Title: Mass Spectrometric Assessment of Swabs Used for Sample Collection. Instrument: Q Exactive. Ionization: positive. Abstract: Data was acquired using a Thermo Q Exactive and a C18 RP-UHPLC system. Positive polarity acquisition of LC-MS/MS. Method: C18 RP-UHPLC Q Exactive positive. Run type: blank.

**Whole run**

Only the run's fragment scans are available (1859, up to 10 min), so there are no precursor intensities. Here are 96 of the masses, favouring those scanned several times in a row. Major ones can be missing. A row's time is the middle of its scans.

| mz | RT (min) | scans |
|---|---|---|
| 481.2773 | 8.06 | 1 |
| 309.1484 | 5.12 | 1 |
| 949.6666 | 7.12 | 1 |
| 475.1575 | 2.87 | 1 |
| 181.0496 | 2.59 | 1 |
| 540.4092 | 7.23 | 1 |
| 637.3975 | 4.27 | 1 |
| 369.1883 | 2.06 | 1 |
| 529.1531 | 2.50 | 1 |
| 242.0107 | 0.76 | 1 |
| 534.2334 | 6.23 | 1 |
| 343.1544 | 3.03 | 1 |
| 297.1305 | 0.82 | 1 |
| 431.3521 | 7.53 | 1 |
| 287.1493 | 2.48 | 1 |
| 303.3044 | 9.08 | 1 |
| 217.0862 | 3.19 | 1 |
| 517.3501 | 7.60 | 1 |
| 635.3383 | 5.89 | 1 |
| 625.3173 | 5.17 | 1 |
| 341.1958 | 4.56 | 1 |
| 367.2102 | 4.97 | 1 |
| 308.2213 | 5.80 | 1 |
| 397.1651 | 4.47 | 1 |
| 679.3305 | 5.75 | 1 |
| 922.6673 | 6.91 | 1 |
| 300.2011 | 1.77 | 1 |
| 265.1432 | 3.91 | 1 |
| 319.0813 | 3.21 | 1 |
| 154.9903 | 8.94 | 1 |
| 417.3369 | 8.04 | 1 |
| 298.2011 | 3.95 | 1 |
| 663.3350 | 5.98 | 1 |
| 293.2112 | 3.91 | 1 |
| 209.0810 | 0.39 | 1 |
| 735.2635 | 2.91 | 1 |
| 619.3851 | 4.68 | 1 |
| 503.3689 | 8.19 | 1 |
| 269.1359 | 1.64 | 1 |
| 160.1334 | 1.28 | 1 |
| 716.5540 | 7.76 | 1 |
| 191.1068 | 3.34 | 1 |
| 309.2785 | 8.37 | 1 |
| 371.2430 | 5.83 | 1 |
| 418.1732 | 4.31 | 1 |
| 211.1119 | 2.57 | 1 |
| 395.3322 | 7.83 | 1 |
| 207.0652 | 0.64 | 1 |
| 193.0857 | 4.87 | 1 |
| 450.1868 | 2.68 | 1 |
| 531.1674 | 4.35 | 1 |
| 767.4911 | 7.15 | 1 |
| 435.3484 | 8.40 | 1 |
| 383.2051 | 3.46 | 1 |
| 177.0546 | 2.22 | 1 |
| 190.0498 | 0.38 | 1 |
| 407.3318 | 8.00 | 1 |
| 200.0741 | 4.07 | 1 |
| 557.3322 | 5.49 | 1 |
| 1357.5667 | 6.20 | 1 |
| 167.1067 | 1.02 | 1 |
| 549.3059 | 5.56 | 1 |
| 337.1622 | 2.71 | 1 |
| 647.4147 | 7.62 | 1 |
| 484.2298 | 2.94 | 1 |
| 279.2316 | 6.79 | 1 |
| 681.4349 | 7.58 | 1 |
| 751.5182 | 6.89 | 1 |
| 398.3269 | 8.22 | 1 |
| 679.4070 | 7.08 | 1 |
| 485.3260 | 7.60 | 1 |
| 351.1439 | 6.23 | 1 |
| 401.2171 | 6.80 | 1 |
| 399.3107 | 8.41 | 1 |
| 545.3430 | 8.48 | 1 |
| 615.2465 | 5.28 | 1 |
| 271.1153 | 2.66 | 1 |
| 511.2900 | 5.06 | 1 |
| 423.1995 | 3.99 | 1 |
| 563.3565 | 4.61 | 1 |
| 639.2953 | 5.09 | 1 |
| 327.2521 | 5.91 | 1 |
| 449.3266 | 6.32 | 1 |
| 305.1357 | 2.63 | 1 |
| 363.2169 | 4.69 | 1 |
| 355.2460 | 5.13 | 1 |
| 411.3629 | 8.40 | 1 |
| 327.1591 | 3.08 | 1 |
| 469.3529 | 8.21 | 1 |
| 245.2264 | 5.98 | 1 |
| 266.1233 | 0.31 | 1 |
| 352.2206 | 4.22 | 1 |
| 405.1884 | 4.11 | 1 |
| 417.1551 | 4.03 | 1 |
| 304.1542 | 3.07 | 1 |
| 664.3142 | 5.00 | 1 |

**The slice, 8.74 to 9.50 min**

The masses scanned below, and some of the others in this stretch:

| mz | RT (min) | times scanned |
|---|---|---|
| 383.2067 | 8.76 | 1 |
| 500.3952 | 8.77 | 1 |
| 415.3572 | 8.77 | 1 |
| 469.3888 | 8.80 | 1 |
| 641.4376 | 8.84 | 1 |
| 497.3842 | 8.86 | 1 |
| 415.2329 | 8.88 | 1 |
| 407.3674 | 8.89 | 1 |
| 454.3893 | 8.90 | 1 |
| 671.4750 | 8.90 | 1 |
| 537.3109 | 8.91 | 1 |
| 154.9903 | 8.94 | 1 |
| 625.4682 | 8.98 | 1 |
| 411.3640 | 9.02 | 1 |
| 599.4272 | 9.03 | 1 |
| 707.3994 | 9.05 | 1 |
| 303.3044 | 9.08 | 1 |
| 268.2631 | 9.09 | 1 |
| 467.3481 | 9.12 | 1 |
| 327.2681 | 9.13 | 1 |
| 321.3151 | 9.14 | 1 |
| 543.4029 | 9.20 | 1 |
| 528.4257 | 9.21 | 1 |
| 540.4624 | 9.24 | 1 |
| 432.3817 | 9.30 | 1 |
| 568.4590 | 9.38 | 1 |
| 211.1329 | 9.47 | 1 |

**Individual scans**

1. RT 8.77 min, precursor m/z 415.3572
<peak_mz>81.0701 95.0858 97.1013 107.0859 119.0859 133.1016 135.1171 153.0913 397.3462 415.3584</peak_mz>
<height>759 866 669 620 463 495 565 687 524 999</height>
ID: Likely formula C28H46O2 ([M+H]+, ion C28H47O2+).
Peak formulas, by exact mass: 415.3584 precursor | 397.3462 C28H45O+ loss of H2O | 153.0913 C9H13O2+ | 135.1171 C10H15+ | 119.0859 C9H11+ | 107.0859 C8H11+ | 97.1013 C7H13+ | 95.0858 C7H11+ | 81.0701 C6H9+

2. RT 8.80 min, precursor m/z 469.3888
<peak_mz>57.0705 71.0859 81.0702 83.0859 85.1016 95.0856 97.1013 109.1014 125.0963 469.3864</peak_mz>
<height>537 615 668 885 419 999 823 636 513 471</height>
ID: Tentative composition C28H53O5+.
Peak formulas, by exact mass: 469.3864 precursor | 109.1014 C8H13+ | 97.1013 C7H13+ | 95.0856 C7H11+ | 85.1016 C6H13+ | 83.0859 C6H11+ | 81.0702 C6H9+ | 71.0859 C5H11+ | 57.0705 C4H9+

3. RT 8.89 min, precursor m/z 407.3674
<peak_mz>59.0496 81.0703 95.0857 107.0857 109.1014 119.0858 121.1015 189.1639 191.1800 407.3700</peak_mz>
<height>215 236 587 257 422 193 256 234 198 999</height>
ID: Ion formula C30H47+; adduct and structure open.
Peak formulas, by exact mass: 407.3700 precursor | 191.1800 C14H23+ | 189.1639 C14H21+ | 119.0858 C9H11+ | 109.1014 C8H13+ | 107.0857 C8H11+ | 95.0857 C7H11+ | 81.0703 C6H9+

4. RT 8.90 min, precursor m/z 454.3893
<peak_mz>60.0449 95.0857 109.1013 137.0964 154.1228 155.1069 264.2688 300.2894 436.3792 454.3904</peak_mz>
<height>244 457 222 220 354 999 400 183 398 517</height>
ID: Tentative composition C27H52NO4+.
Peak formulas, by exact mass: 454.3904 precursor | 436.3792 C27H50NO3+ loss of H2O | 300.2894 C18H38NO2+ | 264.2688 C18H34N+ | 155.1069 C9H15O2+ | 154.1228 C9H16NO+ | 137.0964 C9H13O+ | 109.1013 C8H13+ | 95.0857 C7H11+ | 60.0449 C2H6NO+

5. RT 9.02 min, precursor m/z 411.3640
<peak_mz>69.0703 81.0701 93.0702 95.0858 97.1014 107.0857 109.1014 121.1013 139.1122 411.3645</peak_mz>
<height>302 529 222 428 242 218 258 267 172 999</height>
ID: Tentative composition C29H47O+.
Peak formulas, by exact mass: 411.3645 precursor | 139.1122 C9H15O+ | 109.1014 C8H13+ | 107.0857 C8H11+ | 97.1014 C7H13+ | 95.0858 C7H11+ | 93.0702 C7H9+ | 81.0701 C6H9+ | 69.0703 C5H9+

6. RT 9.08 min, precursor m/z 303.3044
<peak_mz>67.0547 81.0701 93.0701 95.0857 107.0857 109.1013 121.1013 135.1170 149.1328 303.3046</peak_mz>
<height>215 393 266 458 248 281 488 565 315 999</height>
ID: Ion formula C22H39+; adduct and structure open. Possibly formed in the source.
Peak formulas, by exact mass: 303.3046 precursor | 149.1328 C11H17+ | 135.1170 C10H15+ | 109.1013 C8H13+ | 107.0857 C8H11+ | 95.0857 C7H11+ | 93.0701 C7H9+ | 81.0701 C6H9+ | 67.0547 C5H7+

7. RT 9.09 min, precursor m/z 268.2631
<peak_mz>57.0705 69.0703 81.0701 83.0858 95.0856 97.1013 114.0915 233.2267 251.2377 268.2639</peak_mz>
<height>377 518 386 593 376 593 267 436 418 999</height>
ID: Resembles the [M+H]+ spectrum of FA 18:1 amide (m/z 282.2791); the precursor differs by -CH2. Ion C17H34NO+, neutral C17H33NO. Likely change: one CH2 fewer (demethylated form or lower homolog).
Peak formulas, by exact mass: 268.2639 precursor | 251.2377 C17H31O+ loss of NH3 | 233.2267 C17H29+ loss of H2O + NH3 | 114.0915 C6H12NO+ | 97.1013 C7H13+ | 95.0856 C7H11+ | 83.0858 C6H11+ | 81.0701 C6H9+ | 69.0703 C5H9+ | 57.0705 C4H9+

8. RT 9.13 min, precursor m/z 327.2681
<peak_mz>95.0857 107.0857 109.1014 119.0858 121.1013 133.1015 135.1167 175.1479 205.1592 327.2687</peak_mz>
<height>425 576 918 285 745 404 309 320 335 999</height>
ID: Ion formula C23H35O+; adduct and structure open.
Peak formulas, by exact mass: 327.2687 precursor | 205.1592 C14H21O+ | 175.1479 C13H19+ | 135.1167 C10H15+ | 119.0858 C9H11+ | 109.1014 C8H13+ | 107.0857 C8H11+ | 95.0857 C7H11+

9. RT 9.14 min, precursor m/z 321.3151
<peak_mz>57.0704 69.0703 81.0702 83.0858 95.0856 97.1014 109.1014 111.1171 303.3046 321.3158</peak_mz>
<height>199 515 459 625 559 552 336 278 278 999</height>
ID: Ion formula C22H41O+; adduct and structure open.
Peak formulas, by exact mass: 321.3158 precursor | 303.3046 C22H39+ loss of H2O | 111.1171 C8H15+ | 109.1014 C8H13+ | 97.1014 C7H13+ | 95.0856 C7H11+ | 83.0858 C6H11+ | 81.0702 C6H9+ | 69.0703 C5H9+ | 57.0704 C4H9+

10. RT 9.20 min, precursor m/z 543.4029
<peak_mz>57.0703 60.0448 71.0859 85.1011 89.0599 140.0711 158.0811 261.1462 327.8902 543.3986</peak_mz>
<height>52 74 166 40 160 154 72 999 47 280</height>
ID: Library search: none. Formula: undetermined. Small ions: 140.0711 C7H10NO2+, 89.0599 C4H9O2+, 71.0859 C5H11+, 60.0448 C2H6NO+, 57.0703 C4H9+. Possible markers: 89.0599 (polyethylene glycol unit).

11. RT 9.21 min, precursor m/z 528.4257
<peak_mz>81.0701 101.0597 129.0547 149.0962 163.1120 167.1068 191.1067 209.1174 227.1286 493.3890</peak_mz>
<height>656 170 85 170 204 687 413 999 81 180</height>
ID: Likely formula C30H54O6 ([M+NH4]+, ion C30H58NO6+).
Peak formulas, by exact mass: 493.3890 C30H53O5+ loss of H2O + NH3 | 227.1286 C12H19O4+ | 209.1174 C12H17O3+ | 191.1067 C12H15O2+ | 167.1068 C10H15O2+ | 163.1120 C11H15O+ | 149.0962 C10H13O+ | 129.0547 C6H9O3+ | 101.0597 C5H9O2+ | 81.0701 C6H9+

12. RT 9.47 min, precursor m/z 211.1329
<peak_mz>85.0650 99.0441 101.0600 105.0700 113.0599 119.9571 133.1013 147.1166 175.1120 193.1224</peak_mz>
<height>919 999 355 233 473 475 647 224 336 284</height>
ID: Ion formula C12H19O3+; adduct and structure open.
Peak formulas, by exact mass: 193.1224 C12H17O2+ loss of H2O | 175.1120 C12H15O+ loss of 2 H2O | 147.1166 C11H15+ loss of CH2O2 + H2O | 113.0599 C6H9O2+ loss of C6H10O | 105.0700 C8H9+ | 101.0600 C5H9O2+ | 99.0441 C5H7O2+ | 85.0650 C5H9O+

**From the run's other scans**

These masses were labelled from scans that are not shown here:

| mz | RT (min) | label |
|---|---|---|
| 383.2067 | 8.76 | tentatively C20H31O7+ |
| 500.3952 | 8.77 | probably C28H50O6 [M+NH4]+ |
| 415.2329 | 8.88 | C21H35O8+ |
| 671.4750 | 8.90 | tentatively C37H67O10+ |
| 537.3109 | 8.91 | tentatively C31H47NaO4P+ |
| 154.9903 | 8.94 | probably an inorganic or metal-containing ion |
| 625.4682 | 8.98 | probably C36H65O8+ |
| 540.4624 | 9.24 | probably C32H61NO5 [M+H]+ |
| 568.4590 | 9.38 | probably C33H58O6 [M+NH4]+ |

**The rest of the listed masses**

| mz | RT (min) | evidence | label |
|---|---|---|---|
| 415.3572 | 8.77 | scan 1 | probably C28H46O2 [M+H]+ |
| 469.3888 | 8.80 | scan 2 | tentatively C28H53O5+ |
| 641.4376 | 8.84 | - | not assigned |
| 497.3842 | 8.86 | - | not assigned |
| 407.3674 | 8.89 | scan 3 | C30H47+ |
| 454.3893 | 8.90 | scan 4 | tentatively C27H52NO4+ |
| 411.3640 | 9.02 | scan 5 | tentatively C29H47O+ |
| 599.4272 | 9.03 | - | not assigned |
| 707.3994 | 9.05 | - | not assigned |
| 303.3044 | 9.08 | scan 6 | C22H39+ |
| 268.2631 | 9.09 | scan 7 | probably C17H33NO [M+H]+ |
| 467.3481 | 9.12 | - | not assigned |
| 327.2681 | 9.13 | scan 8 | C23H35O+ |
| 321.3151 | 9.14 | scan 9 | C22H41O+ |
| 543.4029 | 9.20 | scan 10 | not assigned |
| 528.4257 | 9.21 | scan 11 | probably C30H54O6 [M+NH4]+ |
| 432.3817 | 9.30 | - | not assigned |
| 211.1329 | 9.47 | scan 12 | C12H19O3+ |